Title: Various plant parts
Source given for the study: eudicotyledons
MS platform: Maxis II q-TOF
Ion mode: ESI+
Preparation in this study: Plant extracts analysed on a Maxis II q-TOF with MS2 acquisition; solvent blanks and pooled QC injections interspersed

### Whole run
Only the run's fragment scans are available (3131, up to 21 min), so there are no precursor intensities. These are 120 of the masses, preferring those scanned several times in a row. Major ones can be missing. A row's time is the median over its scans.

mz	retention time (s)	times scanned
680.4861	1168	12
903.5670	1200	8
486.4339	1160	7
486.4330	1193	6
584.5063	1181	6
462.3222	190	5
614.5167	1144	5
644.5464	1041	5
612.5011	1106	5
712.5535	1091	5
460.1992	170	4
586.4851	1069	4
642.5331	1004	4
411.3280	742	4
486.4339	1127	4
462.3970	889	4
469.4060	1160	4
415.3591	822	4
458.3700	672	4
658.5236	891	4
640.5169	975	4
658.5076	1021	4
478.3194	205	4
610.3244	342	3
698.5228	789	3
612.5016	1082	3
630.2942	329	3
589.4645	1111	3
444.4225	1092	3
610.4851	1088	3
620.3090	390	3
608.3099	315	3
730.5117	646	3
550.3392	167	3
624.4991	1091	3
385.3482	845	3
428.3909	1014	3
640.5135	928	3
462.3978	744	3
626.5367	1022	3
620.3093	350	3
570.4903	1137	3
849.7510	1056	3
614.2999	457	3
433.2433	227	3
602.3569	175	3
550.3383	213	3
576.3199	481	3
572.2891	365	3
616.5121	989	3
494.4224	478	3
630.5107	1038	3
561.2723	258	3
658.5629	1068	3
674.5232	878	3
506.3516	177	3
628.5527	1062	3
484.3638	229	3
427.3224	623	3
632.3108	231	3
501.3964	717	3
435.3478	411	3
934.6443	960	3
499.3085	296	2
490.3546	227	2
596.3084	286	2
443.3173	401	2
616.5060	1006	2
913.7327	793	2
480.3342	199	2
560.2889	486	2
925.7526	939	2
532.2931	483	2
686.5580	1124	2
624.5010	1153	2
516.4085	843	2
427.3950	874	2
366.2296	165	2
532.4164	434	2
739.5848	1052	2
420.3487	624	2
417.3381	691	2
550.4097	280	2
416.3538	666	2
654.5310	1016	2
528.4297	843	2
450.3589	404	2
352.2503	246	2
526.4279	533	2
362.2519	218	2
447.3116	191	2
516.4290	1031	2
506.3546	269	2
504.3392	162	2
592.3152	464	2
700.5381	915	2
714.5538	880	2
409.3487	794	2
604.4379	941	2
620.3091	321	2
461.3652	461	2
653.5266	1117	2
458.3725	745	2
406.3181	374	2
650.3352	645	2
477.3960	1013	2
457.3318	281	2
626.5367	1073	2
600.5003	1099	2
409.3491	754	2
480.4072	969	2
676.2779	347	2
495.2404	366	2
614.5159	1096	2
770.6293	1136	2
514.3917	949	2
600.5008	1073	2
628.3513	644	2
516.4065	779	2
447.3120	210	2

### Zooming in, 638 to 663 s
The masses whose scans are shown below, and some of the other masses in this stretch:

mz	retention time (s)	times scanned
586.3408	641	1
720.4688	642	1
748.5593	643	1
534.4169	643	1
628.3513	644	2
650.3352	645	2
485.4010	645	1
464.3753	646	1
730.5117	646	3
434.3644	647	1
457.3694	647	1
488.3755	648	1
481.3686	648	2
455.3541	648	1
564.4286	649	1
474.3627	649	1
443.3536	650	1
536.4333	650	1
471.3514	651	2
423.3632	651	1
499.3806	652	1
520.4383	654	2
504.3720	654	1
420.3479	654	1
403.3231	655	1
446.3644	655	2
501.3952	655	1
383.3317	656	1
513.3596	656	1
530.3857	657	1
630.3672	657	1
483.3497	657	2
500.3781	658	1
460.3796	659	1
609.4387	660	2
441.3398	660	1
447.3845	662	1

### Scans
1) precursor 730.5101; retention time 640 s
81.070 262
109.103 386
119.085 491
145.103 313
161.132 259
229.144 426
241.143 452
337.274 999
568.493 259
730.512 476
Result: By mass alone: 119.085 C9H11+, 81.070 C6H9+.

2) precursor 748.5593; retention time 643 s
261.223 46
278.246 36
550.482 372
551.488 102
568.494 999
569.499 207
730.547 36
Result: Tentative formulas, best first: C40H78NO11+ 0.77. If right, neutral C40H77NO11, [M+H]+. Losses from the precursor: C6H12O6 to 568.494.

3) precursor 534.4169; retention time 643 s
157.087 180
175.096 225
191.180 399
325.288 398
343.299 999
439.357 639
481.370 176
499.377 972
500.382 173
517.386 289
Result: Assigned ions: 499.377 C32H51O4+, 439.357 C30H47O2+, 343.299 C24H39O+, 325.288 C24H37+. Tentative composition C32H56NO5+.

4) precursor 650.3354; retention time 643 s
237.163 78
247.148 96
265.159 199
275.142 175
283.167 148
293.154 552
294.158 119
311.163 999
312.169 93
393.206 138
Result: Tentative composition C35H49NNaO9+. This ion alone may not settle the call.

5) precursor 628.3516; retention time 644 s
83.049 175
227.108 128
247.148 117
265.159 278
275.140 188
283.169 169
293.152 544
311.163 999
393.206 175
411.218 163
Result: Assigned ions: 311.163 C20H23O3+, 293.152 C20H21O2+, 265.159 C19H21O+, 83.049 C5H7O+. Ion C35H50NO9+, likely [M+NH4]+ of C35H46O9; structure open. Class: Prenol lipids.

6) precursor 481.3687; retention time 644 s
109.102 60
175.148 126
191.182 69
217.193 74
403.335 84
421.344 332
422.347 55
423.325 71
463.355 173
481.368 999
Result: The ion is C32H49O3+. This scan alone may not settle the call.

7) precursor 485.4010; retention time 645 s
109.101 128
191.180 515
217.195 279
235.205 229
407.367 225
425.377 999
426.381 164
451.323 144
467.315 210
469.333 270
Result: Fragment formulas: 425.377 C30H49O+, 407.367 C30H47+, 235.205 C16H27O+, 217.195 C16H25+, 109.101 C8H13+. Ion C32H53O3+, likely [M+H]+ of C32H52O3; structure open. Class: Prenol lipids.

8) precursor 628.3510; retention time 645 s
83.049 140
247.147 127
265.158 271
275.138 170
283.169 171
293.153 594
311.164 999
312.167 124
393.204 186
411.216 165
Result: Assigned ions: 311.164 C20H23O3+, 293.153 C20H21O2+. Ion C35H50NO9+, likely [M+NH4]+ of C35H46O9; structure open.

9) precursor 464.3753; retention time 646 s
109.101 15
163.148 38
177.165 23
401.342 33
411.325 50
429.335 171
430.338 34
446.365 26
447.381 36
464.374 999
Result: Fragments: 446.365 C28H48NO3+, 429.335 C28H45O3+, 411.325 C28H43O2+, 401.342 C27H45O2+, 109.101 C8H13+. The ion is C28H50NO4+.

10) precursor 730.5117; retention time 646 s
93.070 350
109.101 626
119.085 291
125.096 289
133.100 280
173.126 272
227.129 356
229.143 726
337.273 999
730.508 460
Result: Tentative composition C39H72NO11+. The call may need more than this one scan.

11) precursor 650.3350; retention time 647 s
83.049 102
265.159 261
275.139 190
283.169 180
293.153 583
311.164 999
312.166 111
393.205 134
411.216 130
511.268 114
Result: Tentative formulas, best first: C30H53NO12P+ 0.19.

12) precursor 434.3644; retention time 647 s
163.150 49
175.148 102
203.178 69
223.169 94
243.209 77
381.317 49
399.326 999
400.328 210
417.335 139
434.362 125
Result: Tentative composition C27H48NO3+. This ion alone may not settle the call.

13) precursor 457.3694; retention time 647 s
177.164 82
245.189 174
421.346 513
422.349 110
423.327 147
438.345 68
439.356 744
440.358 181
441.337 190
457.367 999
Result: Assigned product ions: 441.337 C29H45O3+, 439.356 C30H47O2+, 423.327 C29H43O2+, 421.346 C30H45O+, 245.189 C17H25O+, 177.164 C13H21+. The ion is C30H49O3+.

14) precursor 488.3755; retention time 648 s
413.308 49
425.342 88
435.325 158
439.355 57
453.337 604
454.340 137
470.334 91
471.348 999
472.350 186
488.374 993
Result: Fragments: 471.348 C30H47O4+, 453.337 C30H45O3+, 435.325 C30H43O2+. The ion is C30H50NO4+.

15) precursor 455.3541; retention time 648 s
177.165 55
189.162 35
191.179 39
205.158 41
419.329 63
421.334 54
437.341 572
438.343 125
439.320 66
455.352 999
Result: Assigned product ions: 439.320 C29H43O3+, 437.341 C30H45O2+, 419.329 C30H43O+. The ion is C30H47O3+.

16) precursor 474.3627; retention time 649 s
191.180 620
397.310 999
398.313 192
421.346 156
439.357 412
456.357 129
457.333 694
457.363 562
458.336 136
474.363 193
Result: Losses from the precursor: NH3 to 457.333.

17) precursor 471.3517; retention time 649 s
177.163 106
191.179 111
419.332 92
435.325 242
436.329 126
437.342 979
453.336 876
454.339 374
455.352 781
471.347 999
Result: Fragment formulas: 453.336 C30H45O3+, 435.325 C30H43O2+, 177.163 C13H21+. Ion C30H47O4+, likely [M+H]+ of C30H46O4; structure open.

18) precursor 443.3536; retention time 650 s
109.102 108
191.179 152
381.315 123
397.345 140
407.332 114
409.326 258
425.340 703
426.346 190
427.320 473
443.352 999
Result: Peaks explained: 427.320 C28H43O3+, 425.340 C29H45O2+, 397.345 C28H45O+. The ion is C29H47O3+.

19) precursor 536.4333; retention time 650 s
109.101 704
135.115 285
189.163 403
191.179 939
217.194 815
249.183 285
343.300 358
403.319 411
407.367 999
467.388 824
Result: Fragment formulas: 407.367 C30H47+, 403.319 C26H43O3+, 343.300 C24H39O+, 217.194 C16H25+, 109.101 C8H13+. Tentatively Aglaiabbreviatin F, CC(=O)OC1CCC2(C)C(CCC3(C)C2CCC2C(C(C)(O)CC=CC(C)(C)OO)CCC23C)C1(C)C or a related isomer (C32H54O5, [M+NH4]+).
Possible structures for C32H54O5 [M+NH4]+ (probability): Aglaiabbreviatin F, CC(=O)OC1CCC2(C)C(CCC3(C)C2CCC2C(C(C)(O)CC=CC(C)(C)OO)CCC23C)C1(C)C, p=33% | other, p=67%

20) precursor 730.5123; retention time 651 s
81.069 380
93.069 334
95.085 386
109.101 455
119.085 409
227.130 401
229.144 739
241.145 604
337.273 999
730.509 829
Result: By mass alone: 119.085 C9H11+, 109.101 C8H13+, 93.069 C7H9+, 81.069 C6H9+.

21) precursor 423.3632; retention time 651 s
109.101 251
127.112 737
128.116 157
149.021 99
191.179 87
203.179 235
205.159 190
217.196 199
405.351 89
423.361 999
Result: Tentative composition C30H47O+. This ion alone may not settle the call.

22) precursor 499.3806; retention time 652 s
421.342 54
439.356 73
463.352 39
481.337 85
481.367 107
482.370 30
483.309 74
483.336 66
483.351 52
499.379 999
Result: Fragments: 481.367 C32H49O3+, 439.356 C30H47O2+. The ion is C32H51O4+.

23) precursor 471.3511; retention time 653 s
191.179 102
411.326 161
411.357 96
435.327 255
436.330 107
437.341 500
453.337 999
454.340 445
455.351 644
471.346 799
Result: Fragments: 453.337 C30H45O3+, 435.327 C30H43O2+. Ion C30H47O4+, likely [M+H]+ of C30H46O4; structure open.

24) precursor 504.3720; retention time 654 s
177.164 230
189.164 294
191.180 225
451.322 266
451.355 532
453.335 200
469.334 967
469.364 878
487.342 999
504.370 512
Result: Peaks explained: 487.342 C30H47O5+, 451.322 C30H43O3+, 177.164 C13H21+. Tentative composition C30H50NO5+.

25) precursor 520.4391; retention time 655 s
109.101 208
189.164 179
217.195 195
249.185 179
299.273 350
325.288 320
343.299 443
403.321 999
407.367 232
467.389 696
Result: Peaks explained: 467.389 C32H51O2+, 403.321 C26H43O3+, 343.299 C24H39O+, 299.273 C22H35+. Ion C32H58NO4+, likely [M+NH4]+ of C32H54O4; structure open.

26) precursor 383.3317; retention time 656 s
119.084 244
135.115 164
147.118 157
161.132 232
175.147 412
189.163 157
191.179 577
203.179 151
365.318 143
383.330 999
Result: The ion is C27H43O+. Possibly formed in the source.

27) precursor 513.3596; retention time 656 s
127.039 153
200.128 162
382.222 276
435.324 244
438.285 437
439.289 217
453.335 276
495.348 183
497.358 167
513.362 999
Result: Losses from the precursor: H2O to 495.348, C2H4O2 to 453.335.

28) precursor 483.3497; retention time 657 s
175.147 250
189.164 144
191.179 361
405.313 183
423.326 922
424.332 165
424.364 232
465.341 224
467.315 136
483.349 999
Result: The ion is C31H47O4+.

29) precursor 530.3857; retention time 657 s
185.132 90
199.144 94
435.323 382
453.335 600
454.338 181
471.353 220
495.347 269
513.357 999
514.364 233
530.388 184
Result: Peaks explained: 513.357 C32H49O5+, 453.335 C30H45O3+, 435.323 C30H43O2+. The ion is C32H52NO5+.

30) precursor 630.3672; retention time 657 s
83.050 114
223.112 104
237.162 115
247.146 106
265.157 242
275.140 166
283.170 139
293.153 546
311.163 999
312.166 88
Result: Fragment formulas: 311.163 C20H23O3+, 293.153 C20H21O2+, 283.170 C19H23O2+, 265.157 C19H21O+, 223.112 C16H15O+, 83.050 C5H7O+. Ion C35H52NO9+, likely [M+NH4]+ of C35H48O9; structure open.

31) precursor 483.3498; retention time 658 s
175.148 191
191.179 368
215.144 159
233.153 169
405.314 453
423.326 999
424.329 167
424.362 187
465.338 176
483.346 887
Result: Fragment formulas: 423.326 C29H43O2+, 405.314 C29H41O+. The ion is C31H47O4+.

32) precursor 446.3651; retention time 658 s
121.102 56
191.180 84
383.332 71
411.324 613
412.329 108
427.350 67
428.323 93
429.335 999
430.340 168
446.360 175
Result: Assigned product ions: 429.335 C28H45O3+, 411.324 C28H43O2+, 383.332 C27H43O+. Ion C28H48NO3+, likely [M+NH4]+ of C28H44O3; structure open.

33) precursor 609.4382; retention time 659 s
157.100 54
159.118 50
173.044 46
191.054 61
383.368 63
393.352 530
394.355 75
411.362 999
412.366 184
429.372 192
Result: Assigned product ions: 429.372 C29H49O2+, 411.362 C29H47O+. Ion C35H61O8+, likely [M+H]+ of C35H60O8; structure open. Class: Steroids and steroid derivatives.

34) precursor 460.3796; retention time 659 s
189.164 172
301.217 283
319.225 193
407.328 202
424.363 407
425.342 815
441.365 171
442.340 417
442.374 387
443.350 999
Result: Ion C29H50NO3+, likely [M+NH4]+ of C29H46O3; structure open. This scan alone may not settle the call.

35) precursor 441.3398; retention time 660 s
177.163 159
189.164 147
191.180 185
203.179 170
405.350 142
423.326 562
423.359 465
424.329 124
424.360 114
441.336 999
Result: Assigned ions: 423.326 C29H43O2+, 177.163 C13H21+. Tentative composition C29H45O3+.

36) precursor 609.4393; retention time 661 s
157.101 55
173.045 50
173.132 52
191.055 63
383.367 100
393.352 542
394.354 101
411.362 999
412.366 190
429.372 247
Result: Fragments: 429.372 C29H49O2+, 411.362 C29H47O+. Ion C35H61O8+, likely [M+H]+ of C35H60O8; structure open.

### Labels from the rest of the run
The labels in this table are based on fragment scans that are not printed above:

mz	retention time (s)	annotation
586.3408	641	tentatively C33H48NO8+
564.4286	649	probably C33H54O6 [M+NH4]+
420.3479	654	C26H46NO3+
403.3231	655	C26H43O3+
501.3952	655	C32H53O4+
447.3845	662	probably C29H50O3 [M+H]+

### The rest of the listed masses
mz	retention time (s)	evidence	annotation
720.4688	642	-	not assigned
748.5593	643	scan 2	not assigned
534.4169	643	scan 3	tentatively C32H56NO5+
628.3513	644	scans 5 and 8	probably C35H46O9 [M+NH4]+
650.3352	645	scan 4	tentatively C35H49NNaO9+
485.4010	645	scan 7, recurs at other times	probably C32H52O3 [M+H]+ (perhaps background, or a peak's tail)
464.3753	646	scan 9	C28H50NO4+
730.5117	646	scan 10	tentatively C39H72NO11+
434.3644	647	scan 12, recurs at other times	tentatively C27H48NO3+ (perhaps background, or a peak's tail)
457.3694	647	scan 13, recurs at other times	C30H49O3+ (perhaps background, or a peak's tail)
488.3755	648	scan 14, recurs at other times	C30H50NO4+ (perhaps background, or a peak's tail)
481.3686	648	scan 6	probably C32H49O3+
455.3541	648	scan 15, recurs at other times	C30H47O3+ (perhaps background, or a peak's tail)
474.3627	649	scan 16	not assigned
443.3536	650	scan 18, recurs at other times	C29H47O3+ (perhaps background, or a peak's tail)
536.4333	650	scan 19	tentatively Aglaiabbreviatin F or an isomer, C32H54O5 [M+NH4]+
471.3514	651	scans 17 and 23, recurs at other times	probably C30H46O4 [M+H]+ (perhaps background, or a peak's tail)
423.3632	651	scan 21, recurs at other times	tentatively C30H47O+ (perhaps background, or a peak's tail)
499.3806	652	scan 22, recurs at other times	probably C32H51O4+ (perhaps background, or a peak's tail)
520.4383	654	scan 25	probably C32H54O4 [M+NH4]+
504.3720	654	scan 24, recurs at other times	tentatively C30H50NO5+ (perhaps background, or a peak's tail)
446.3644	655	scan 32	probably C28H44O3 [M+NH4]+
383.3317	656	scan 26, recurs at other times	C27H43O+ (perhaps background, or a peak's tail)
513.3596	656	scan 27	not assigned
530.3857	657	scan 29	C32H52NO5+
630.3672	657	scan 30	probably C35H48O9 [M+NH4]+
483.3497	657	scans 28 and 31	C31H47O4+
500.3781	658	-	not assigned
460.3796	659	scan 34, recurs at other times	probably C29H46O3 [M+NH4]+ (perhaps background, or a peak's tail)
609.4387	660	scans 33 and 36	probably C35H60O8 [M+H]+
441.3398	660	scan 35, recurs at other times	tentatively C29H45O3+ (perhaps background, or a peak's tail)